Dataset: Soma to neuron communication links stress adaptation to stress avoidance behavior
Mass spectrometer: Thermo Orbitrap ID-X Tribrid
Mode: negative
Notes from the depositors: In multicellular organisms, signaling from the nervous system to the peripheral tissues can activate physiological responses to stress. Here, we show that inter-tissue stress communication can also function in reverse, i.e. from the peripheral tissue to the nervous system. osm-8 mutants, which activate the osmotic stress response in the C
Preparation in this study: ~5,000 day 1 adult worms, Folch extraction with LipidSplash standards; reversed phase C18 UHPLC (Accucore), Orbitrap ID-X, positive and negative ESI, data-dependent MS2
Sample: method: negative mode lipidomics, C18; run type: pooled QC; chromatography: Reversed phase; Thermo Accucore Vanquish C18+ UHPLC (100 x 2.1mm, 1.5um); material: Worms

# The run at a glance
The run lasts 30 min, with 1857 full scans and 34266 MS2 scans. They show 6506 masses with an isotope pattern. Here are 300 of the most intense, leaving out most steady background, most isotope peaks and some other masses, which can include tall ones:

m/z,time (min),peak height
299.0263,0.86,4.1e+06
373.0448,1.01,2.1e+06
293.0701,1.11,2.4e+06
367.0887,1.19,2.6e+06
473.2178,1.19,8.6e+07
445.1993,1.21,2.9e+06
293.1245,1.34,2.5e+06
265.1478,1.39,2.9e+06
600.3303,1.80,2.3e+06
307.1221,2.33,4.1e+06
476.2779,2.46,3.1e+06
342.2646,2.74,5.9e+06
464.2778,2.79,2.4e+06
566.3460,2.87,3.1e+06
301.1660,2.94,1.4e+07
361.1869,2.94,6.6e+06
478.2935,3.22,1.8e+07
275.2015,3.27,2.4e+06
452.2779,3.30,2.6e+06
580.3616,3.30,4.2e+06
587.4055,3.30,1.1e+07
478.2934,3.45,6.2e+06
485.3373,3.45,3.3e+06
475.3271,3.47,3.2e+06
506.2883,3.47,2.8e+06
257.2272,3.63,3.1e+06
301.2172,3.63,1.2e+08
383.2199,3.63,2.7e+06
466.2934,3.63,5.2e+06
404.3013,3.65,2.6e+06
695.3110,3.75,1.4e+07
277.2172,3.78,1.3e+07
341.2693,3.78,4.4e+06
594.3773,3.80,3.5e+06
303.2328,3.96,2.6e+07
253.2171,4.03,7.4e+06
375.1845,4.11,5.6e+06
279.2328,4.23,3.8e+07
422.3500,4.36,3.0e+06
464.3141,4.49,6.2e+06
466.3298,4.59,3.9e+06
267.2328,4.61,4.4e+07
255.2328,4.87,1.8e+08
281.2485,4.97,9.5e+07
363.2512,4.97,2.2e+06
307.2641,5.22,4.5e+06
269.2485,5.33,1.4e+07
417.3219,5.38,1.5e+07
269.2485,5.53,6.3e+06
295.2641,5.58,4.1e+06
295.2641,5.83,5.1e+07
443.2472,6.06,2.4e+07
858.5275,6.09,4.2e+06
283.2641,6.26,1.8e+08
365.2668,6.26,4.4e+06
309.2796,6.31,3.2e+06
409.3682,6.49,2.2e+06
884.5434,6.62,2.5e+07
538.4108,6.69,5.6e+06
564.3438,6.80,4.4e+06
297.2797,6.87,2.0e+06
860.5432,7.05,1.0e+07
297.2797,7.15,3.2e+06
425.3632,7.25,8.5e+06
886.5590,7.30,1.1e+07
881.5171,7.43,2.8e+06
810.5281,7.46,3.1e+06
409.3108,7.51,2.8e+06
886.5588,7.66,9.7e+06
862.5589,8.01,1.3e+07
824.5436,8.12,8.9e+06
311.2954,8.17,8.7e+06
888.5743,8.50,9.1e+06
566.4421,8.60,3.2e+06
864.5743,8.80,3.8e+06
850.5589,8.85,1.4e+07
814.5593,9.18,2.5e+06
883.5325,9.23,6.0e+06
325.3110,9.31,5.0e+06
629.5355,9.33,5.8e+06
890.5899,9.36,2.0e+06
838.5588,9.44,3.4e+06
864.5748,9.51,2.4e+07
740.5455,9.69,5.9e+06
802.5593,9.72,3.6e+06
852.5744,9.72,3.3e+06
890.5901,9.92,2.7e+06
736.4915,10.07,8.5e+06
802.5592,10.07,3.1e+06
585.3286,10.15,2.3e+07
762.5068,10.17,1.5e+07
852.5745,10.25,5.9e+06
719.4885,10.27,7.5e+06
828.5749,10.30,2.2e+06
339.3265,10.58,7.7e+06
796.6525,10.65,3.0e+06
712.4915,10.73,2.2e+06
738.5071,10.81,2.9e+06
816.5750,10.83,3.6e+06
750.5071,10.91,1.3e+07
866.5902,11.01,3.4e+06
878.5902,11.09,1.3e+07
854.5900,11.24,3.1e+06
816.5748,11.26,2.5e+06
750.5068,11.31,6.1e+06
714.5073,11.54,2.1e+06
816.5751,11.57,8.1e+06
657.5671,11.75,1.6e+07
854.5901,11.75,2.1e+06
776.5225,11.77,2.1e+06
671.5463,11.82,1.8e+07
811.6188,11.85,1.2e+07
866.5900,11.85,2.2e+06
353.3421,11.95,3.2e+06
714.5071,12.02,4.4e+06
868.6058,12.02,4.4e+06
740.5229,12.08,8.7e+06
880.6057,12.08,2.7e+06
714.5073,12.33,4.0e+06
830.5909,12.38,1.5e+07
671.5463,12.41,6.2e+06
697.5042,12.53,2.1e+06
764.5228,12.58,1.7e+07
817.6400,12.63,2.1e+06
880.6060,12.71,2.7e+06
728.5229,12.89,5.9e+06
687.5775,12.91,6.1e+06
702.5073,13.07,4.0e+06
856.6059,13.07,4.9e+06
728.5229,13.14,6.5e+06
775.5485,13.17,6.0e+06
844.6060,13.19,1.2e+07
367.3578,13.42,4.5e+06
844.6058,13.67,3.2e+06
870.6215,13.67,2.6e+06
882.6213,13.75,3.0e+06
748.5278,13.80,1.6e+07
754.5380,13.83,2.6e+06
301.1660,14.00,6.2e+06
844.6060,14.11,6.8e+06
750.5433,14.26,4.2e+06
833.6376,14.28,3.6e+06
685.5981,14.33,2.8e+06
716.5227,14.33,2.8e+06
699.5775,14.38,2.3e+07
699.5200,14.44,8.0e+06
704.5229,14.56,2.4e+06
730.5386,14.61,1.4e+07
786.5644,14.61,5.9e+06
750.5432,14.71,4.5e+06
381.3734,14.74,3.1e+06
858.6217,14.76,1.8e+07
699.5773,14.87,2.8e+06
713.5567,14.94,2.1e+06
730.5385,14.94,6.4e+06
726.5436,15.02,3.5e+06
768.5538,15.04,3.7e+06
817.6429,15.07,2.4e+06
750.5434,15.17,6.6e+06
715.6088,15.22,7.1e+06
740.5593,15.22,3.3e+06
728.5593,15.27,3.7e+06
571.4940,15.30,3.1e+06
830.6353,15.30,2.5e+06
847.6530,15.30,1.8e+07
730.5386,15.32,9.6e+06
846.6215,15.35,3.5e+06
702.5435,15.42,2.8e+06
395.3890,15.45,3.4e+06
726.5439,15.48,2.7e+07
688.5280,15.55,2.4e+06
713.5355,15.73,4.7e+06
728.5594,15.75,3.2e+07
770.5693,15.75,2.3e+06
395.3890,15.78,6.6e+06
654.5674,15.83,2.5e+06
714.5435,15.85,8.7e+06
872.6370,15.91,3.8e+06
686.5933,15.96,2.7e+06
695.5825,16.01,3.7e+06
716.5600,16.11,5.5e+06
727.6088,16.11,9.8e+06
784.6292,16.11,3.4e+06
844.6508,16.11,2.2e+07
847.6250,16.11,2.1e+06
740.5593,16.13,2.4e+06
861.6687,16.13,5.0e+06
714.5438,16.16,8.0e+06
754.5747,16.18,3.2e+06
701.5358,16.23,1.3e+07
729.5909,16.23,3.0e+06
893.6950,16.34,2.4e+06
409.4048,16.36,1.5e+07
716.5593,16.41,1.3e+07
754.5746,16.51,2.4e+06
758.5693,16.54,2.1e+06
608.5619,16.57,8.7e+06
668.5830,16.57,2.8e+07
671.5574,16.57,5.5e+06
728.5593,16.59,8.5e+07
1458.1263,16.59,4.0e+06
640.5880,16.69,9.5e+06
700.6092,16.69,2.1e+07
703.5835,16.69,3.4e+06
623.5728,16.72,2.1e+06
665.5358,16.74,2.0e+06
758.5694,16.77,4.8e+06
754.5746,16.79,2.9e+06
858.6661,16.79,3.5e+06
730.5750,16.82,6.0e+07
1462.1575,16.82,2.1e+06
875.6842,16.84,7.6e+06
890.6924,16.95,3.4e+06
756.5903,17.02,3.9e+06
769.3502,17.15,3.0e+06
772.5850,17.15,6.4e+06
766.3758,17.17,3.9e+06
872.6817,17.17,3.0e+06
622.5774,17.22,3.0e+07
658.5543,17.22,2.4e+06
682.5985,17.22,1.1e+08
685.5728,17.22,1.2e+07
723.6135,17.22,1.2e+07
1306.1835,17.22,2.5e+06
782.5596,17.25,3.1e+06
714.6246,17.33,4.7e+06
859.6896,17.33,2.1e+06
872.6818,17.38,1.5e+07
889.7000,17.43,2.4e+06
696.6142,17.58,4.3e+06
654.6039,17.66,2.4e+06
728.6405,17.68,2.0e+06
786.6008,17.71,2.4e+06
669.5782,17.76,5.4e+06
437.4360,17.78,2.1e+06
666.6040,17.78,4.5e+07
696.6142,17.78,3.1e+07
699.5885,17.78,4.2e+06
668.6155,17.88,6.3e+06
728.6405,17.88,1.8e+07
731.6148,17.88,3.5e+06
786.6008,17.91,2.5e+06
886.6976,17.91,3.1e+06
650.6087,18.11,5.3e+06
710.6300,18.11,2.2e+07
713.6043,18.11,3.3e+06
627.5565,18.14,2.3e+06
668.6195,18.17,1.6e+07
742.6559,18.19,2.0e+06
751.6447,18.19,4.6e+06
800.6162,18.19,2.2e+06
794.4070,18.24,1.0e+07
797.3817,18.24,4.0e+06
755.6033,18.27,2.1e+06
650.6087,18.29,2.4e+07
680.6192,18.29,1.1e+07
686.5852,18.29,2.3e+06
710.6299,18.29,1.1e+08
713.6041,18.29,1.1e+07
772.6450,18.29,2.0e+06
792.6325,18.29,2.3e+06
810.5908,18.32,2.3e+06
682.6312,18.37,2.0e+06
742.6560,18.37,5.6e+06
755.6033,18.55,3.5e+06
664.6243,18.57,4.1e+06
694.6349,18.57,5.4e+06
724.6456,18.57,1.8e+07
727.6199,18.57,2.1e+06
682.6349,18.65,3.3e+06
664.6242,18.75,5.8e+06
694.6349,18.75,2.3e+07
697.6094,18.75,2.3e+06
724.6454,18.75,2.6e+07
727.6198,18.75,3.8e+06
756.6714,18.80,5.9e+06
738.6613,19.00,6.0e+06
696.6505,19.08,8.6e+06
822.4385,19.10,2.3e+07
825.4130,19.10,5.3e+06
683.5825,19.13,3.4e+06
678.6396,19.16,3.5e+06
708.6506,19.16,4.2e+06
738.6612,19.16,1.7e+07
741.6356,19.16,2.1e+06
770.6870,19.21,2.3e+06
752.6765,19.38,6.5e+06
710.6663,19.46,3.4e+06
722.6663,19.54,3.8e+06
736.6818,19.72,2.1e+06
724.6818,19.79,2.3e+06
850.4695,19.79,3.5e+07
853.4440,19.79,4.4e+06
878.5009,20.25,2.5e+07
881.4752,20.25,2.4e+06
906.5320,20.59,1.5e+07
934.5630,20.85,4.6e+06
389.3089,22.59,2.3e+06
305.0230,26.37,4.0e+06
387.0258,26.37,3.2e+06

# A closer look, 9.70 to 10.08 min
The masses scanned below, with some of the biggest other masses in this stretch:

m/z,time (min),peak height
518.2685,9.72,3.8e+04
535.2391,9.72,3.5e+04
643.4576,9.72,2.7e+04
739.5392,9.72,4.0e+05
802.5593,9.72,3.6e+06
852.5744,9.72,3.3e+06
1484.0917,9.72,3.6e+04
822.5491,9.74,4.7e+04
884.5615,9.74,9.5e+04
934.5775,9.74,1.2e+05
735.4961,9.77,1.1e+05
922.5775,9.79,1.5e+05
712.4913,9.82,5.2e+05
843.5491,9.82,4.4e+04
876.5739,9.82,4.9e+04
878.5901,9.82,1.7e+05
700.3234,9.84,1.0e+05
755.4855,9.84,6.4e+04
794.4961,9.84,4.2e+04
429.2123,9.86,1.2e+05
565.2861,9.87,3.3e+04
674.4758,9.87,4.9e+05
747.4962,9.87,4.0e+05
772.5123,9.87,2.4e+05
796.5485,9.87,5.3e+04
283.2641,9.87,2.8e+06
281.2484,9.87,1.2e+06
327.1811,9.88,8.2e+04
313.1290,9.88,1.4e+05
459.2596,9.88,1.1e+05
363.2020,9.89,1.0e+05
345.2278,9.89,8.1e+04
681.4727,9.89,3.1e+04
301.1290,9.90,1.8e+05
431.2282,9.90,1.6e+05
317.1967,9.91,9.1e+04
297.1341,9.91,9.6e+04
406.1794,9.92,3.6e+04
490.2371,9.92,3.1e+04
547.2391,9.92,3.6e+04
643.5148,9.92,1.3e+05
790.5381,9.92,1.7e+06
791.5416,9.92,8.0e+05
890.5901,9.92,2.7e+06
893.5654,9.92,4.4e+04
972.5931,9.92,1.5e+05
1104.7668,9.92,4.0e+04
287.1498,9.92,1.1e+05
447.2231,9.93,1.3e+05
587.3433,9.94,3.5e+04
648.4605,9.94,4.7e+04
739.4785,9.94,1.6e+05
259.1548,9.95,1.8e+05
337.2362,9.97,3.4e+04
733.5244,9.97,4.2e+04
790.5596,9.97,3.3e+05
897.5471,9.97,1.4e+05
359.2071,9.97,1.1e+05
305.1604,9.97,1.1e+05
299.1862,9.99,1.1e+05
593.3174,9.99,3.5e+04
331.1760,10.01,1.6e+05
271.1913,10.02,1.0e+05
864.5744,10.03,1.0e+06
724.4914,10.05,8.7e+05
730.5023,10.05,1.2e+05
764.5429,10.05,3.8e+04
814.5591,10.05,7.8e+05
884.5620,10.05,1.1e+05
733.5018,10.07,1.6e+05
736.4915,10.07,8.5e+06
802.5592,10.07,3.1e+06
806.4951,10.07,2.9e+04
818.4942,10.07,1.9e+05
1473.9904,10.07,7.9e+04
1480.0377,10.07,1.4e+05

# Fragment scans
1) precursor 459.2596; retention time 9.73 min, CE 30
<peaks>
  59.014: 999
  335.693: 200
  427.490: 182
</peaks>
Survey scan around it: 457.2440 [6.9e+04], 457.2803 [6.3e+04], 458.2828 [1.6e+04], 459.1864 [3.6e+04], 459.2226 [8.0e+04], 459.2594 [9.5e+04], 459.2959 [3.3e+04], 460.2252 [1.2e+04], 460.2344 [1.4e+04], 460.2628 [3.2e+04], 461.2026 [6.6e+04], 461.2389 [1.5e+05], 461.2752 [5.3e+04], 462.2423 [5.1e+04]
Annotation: Best ion formula, uncertain: C23H39O9-. This scan alone may not settle the call. The spectrum may be mixed.

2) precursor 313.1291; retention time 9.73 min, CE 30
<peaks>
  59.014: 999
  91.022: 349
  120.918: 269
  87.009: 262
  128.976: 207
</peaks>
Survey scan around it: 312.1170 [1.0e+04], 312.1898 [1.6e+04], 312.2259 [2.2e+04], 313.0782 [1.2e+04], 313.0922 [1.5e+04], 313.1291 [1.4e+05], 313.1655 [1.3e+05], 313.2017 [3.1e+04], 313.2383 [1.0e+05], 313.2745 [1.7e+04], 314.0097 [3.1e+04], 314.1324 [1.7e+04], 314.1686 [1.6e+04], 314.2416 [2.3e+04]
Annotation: Best ion formula, uncertain: C15H21O7-. This scan alone may not settle the call. The spectrum may be mixed.

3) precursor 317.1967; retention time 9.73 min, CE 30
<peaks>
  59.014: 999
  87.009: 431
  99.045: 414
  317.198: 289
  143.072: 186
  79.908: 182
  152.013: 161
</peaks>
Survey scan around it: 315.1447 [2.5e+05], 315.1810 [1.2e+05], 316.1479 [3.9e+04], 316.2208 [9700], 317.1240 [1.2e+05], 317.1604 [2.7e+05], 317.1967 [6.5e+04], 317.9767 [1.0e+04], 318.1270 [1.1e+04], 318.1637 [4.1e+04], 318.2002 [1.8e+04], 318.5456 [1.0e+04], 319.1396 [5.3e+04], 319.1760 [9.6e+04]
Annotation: The ion is C16H29O6-.

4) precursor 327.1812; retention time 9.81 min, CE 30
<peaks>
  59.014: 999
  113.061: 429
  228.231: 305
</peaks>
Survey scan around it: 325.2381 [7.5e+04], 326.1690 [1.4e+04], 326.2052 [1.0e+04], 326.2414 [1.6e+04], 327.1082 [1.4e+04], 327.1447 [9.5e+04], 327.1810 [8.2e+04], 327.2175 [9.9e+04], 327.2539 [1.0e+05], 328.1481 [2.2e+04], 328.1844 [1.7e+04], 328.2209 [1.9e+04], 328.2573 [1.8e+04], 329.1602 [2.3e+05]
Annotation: Best ion formula, uncertain: C17H27O6-. The spectrum may be mixed.

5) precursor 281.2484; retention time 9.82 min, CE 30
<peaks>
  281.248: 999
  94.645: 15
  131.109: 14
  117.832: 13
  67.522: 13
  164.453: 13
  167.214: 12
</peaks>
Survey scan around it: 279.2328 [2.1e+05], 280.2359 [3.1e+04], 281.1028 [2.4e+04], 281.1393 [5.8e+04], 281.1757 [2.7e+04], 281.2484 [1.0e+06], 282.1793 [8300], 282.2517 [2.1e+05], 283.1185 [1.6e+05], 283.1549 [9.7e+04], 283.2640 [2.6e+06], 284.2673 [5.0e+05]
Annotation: The ion is C18H33O2-. Possibly formed in the source.

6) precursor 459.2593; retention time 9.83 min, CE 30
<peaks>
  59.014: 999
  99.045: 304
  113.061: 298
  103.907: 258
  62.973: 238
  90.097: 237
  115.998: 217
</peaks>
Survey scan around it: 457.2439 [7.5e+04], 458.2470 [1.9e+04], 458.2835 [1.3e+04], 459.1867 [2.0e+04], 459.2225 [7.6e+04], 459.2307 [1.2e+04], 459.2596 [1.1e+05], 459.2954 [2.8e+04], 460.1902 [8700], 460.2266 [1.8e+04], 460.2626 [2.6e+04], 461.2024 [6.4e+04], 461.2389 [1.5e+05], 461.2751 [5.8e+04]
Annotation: Fragment formulas: 113.061 C6H9O2-, 99.045 C5H7O2-, 59.014 C2H3O2-. Best ion formula, uncertain: C23H39O9-. The spectrum may be mixed.

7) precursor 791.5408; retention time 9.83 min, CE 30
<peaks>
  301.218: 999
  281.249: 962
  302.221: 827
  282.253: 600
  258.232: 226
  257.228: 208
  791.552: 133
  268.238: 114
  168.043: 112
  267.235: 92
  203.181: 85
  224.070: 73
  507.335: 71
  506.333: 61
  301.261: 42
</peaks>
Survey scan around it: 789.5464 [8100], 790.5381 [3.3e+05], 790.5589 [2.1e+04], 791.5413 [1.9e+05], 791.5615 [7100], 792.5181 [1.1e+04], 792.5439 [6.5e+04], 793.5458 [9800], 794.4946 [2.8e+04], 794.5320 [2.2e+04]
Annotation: Likely the lipid PE 40:6 (C45H78NO8P, [M-H]-). The selected precursor is its M+1 isotope peak.

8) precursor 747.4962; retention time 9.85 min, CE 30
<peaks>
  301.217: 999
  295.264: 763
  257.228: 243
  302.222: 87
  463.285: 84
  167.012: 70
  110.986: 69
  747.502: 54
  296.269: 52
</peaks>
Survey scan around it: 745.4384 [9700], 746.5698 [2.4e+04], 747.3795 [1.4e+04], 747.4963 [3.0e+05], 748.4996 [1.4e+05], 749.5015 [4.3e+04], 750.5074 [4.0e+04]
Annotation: [M-H]- of C43H73O8P; a weak lead is CCC=CCC=CCC=CCC=CCC=CCCCC(=O)OC(COC(=O)CCCCCCCC=CCCCCCCCCC)COP(=O)(O)OC or something close to it. Likely class: Glycerophospholipids.

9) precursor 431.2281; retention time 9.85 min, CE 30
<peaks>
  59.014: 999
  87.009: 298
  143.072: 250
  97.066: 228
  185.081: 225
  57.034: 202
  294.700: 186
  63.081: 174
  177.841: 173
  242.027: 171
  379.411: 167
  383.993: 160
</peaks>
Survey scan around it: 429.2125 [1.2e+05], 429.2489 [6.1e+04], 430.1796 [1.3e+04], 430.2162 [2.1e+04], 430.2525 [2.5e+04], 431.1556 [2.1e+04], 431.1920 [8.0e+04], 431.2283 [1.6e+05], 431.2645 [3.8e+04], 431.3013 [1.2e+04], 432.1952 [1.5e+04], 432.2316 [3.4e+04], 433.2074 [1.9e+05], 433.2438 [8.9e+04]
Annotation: Best ion formula, uncertain: C21H35O9-.

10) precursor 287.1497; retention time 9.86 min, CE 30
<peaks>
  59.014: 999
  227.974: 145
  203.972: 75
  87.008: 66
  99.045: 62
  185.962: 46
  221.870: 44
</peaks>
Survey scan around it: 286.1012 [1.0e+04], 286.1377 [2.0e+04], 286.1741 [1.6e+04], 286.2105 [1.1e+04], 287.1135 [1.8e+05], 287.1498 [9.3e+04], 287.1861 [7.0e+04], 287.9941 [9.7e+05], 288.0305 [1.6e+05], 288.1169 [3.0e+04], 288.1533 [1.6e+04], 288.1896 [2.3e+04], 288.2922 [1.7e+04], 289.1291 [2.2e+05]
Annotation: Best ion formula, uncertain: C14H23O6-. The spectrum may be mixed.

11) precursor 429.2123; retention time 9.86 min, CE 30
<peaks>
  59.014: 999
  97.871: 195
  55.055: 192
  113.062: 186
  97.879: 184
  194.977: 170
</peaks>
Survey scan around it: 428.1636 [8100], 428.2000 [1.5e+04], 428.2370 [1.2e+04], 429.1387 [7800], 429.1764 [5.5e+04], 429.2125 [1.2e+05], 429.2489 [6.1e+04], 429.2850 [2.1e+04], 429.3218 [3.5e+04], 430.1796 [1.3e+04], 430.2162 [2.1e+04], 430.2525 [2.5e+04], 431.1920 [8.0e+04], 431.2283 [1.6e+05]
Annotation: Best ion formula, uncertain: C21H33O9-. This scan alone may not settle the call. The spectrum may be mixed.

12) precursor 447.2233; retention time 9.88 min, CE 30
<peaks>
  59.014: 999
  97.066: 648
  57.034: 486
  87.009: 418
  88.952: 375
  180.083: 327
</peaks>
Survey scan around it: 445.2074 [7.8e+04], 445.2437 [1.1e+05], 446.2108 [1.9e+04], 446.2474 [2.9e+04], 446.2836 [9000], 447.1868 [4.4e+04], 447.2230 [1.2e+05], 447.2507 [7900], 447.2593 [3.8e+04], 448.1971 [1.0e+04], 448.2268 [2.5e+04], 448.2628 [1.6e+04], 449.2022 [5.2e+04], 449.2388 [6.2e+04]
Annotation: The ion is C21H35O10-.

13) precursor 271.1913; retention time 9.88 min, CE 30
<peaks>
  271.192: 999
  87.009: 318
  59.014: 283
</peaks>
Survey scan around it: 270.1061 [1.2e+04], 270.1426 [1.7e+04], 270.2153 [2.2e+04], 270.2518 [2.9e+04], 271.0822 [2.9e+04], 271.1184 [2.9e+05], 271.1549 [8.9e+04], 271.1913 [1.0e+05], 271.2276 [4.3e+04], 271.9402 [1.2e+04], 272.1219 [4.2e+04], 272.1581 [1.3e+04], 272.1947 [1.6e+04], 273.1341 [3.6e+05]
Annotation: Assigned ions: 87.009 C3H3O3-, 59.014 C2H3O2-. The ion is C15H27O4-.

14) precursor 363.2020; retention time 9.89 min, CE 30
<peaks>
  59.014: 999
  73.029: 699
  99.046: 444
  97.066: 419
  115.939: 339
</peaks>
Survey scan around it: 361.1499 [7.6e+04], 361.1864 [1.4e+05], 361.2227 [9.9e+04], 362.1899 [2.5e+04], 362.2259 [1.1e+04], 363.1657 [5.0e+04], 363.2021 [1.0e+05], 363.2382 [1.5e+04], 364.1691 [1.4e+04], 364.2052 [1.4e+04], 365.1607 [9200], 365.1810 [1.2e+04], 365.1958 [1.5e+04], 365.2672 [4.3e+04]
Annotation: Fragment formulas: 99.046 C5H7O2-, 73.029 C3H5O2-, 59.014 C2H3O2-. The ion is C17H31O8-.

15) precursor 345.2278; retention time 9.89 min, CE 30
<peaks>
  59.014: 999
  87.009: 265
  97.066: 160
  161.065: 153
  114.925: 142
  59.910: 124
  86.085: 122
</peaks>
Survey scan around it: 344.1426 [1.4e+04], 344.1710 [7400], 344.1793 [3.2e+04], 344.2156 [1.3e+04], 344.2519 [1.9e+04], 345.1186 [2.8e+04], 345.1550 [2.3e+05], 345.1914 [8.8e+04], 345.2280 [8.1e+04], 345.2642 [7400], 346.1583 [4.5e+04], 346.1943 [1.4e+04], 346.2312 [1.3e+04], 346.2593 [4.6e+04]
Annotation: The ion is C18H33O6-.

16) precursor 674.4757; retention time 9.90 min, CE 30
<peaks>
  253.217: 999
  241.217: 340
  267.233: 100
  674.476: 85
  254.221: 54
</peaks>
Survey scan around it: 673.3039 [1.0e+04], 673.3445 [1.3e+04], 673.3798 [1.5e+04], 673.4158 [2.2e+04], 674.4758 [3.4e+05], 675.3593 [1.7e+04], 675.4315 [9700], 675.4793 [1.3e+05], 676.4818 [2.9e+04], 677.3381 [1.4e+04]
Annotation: [M-H]- of PE 15:0_16:1, C36H70NO8P (rule-based lipid annotation).

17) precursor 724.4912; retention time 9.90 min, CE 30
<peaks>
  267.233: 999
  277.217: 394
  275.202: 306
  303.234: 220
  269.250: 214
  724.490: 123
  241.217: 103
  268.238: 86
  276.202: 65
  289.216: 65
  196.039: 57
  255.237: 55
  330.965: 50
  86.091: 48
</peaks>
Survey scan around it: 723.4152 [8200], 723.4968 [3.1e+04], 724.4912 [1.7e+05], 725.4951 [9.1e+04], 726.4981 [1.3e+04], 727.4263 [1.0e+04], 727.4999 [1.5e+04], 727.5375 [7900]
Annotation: Fragments are those of a phosphatidylethanolamine. Mass fits PE 35:4, C40H72NO8P, as [M-H]-.

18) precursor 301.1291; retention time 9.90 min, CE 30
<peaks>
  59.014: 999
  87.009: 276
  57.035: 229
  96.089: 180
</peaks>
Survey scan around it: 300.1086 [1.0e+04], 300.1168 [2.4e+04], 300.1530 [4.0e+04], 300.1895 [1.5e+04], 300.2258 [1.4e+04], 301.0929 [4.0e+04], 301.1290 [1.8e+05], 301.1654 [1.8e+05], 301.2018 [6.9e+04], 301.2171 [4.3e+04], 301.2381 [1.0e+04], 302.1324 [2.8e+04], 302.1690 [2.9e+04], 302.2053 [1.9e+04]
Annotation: The ion is C14H21O7-.

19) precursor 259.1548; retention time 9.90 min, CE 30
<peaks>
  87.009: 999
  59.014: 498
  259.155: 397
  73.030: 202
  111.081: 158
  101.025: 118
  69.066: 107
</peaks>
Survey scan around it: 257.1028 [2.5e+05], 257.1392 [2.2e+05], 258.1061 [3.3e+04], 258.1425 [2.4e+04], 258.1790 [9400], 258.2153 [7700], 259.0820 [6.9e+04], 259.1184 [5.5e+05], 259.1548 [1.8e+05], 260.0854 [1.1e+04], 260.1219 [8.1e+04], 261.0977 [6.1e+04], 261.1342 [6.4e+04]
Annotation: Assigned product ions: 111.081 C7H11O-, 101.025 C4H5O3-, 87.009 C3H3O3-, 73.030 C3H5O2-, 59.014 C2H3O2-. The ion is C13H23O5-.

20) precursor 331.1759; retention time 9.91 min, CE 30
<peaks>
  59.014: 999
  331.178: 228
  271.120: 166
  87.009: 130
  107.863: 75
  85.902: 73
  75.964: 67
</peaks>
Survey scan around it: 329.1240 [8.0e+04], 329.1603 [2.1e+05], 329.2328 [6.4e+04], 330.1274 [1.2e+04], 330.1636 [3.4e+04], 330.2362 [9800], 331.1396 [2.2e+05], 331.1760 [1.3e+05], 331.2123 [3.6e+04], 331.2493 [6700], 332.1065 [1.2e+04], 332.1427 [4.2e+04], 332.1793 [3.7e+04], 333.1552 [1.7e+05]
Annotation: Assigned ions: 271.120 C13H19O6-, 87.009 C3H3O3-, 59.014 C2H3O2-. The ion is C16H27O7-.

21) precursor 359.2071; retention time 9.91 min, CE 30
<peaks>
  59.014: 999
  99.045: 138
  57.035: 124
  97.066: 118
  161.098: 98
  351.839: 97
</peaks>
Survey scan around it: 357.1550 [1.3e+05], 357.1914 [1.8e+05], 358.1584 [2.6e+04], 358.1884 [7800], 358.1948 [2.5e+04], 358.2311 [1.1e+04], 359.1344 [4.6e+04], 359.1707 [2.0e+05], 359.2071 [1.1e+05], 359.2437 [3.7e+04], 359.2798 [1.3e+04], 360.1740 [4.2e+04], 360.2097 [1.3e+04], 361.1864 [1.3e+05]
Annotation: The ion is C18H31O7-.

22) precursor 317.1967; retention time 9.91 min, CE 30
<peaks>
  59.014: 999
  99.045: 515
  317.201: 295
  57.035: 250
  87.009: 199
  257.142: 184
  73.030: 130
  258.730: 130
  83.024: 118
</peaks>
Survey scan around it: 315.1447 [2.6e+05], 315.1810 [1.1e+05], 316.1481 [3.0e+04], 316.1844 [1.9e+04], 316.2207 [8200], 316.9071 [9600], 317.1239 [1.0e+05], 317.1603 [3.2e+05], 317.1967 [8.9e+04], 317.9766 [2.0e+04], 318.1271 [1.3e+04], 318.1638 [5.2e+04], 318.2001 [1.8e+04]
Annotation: The ion is C16H29O6-.

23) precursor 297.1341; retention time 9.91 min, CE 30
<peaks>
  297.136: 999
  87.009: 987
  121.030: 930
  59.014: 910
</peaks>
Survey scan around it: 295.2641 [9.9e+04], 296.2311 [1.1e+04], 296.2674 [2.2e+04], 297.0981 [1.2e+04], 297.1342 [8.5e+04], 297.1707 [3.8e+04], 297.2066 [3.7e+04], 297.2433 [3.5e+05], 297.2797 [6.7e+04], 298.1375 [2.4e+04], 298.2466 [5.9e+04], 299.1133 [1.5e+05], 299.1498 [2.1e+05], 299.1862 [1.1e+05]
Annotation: Assigned ions: 121.030 C7H5O2-, 87.009 C3H3O3-. The ion is C15H21O6-.

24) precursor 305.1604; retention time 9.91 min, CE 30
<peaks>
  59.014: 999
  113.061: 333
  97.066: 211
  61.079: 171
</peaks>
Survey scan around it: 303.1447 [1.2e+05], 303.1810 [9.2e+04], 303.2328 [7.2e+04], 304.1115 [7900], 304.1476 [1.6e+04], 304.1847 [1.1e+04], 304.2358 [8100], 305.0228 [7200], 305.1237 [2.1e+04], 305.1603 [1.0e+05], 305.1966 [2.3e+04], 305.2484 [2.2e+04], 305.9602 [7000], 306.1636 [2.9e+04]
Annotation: The ion is C14H25O7-.

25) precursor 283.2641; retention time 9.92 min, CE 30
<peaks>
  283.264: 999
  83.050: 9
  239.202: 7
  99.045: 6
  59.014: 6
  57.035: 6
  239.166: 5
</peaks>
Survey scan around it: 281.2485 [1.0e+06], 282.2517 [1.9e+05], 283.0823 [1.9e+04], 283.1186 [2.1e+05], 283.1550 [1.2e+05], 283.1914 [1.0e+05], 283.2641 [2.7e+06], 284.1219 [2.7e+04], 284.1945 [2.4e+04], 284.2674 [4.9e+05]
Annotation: The ion is C18H35O2-. Likely class: Fatty Acyls. Possibly formed in the source.

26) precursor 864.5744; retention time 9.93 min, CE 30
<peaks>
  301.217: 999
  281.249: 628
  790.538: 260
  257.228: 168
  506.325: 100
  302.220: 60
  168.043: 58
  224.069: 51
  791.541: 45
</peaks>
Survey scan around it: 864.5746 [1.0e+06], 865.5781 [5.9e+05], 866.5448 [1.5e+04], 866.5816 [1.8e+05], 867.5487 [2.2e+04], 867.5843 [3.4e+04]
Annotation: Fragments are those of a phosphatidylcholine. Mass fits PC 18:1_20:5, C46H80NO8P, as [M+CH3COO]-. Chain lengths come from the fragments; sn-positions and double-bond positions are open.

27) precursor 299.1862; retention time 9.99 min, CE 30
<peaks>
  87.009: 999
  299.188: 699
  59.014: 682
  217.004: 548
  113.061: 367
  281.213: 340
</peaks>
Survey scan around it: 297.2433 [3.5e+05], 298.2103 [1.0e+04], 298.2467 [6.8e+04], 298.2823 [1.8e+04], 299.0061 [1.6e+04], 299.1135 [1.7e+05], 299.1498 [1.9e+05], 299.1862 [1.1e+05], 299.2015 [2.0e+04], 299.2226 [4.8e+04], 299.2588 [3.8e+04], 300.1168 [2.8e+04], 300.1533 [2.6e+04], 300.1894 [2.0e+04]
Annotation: Best ion formula, uncertain: C16H27O5-. The spectrum may be mixed.

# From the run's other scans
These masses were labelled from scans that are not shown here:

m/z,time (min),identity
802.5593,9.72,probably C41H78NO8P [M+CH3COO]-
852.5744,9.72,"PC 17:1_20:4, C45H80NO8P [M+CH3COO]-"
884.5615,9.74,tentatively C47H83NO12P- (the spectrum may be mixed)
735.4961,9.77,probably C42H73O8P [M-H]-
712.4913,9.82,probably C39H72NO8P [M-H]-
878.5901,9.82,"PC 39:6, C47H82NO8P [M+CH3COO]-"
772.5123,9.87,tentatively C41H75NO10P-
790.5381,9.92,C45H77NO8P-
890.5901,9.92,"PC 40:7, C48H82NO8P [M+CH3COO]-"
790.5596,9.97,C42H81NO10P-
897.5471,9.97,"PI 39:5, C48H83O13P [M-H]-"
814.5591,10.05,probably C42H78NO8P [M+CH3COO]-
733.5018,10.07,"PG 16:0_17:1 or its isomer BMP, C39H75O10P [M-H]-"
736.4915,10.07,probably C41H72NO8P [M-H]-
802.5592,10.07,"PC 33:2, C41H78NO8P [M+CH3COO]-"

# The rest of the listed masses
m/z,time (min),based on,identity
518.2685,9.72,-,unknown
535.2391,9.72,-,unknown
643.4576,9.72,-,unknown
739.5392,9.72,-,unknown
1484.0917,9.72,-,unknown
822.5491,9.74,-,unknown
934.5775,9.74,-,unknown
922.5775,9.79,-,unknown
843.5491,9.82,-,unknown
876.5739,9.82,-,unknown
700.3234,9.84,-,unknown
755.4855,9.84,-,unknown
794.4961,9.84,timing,probably [M-H+CH3COONa]- of the molecule that gives 712.4913 (C39H72NO8P)
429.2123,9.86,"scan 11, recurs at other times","tentatively C21H33O9- (the spectrum may be mixed) (perhaps background, or a peak's tail)"
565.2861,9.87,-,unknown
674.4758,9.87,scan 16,"PE 15:0_16:1, C36H70NO8P [M-H]-"
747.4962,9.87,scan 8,"tentatively CCC=CCC=CCC=CCC=CCC=CCCCC(=O)OC(COC(=O)CCCCCCCC=CCCCCCCCCC)COP(=O)(O)OC or an isomer, C43H73O8P [M-H]-"
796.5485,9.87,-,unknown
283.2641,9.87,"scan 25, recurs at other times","C18H35O2- (perhaps background, or a peak's tail)"
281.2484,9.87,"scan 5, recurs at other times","probably C18H33O2- (perhaps background, or a peak's tail)"
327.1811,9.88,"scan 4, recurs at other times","tentatively C17H27O6- (the spectrum may be mixed) (perhaps background, or a peak's tail)"
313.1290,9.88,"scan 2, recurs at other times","tentatively C15H21O7- (the spectrum may be mixed) (perhaps background, or a peak's tail)"
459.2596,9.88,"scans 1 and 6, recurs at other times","tentatively C23H39O9- (the spectrum may be mixed) (perhaps background, or a peak's tail)"
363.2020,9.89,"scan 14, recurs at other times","C17H31O8- (perhaps background, or a peak's tail)"
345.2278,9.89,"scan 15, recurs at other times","C18H33O6- (perhaps background, or a peak's tail)"
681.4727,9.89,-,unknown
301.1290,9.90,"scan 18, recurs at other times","C14H21O7- (perhaps background, or a peak's tail)"
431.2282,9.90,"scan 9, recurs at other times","tentatively C21H35O9- (perhaps background, or a peak's tail)"
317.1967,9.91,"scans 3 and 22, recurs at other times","C16H29O6- (perhaps background, or a peak's tail)"
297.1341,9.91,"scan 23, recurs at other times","C15H21O6- (perhaps background, or a peak's tail)"
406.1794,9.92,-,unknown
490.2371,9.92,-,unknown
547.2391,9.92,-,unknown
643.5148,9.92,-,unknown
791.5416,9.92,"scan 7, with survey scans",probably an isotope peak of 790.5381
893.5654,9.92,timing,probably [M+NO3]- of the molecule that gives 890.5901 (PC 40:7)
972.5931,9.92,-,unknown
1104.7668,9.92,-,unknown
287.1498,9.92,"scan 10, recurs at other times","tentatively C14H23O6- (the spectrum may be mixed) (perhaps background, or a peak's tail)"
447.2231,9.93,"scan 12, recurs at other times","C21H35O10- (perhaps background, or a peak's tail)"
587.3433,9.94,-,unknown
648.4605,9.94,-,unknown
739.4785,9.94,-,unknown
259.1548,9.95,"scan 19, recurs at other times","C13H23O5- (perhaps background, or a peak's tail)"
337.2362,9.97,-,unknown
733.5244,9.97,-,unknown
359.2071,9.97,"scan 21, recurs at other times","C18H31O7- (perhaps background, or a peak's tail)"
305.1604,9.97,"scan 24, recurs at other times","C14H25O7- (perhaps background, or a peak's tail)"
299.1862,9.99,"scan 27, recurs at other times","tentatively C16H27O5- (the spectrum may be mixed) (perhaps background, or a peak's tail)"
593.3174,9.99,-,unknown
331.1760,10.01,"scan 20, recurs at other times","C16H27O7- (perhaps background, or a peak's tail)"
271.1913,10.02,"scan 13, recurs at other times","C15H27O4- (perhaps background, or a peak's tail)"
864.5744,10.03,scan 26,"PC 18:1_20:5, C46H80NO8P [M+CH3COO]-"
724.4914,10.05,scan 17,"PE 35:4, C40H72NO8P [M-H]-"
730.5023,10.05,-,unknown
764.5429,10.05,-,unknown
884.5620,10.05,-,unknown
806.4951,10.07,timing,probably [M-H+CH3COONa]- of the molecule that gives 724.4914 (PE 35:4)
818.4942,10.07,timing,probably [M-H+CH3COONa]- of the molecule that gives 736.4915 (C41H72NO8P)
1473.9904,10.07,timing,probably [2M-H]- of the molecule that gives 736.4915 (C41H72NO8P)
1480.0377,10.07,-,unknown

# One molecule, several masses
- At 9.82 min, 2 masses probably come from one molecule, C39H72NO8P: 712.4913 [M-H]- and 794.4961 [M-H+CH3COONa]-.
- At 9.92 min, 2 masses probably come from one molecule, PC 40:7 (C48H82NO8P): 890.5901 [M+CH3COO]- and 893.5654 [M+NO3]-.
- At 10.05 min, 2 masses probably come from one molecule, PE 35:4 (C40H72NO8P): 724.4914 [M-H]- and 806.4951 [M-H+CH3COONa]-.
- At 10.07 min, 3 masses probably come from one molecule, C41H72NO8P: 736.4915 [M-H]-, 818.4942 [M-H+CH3COONa]- and 1473.9904 [2M-H]-.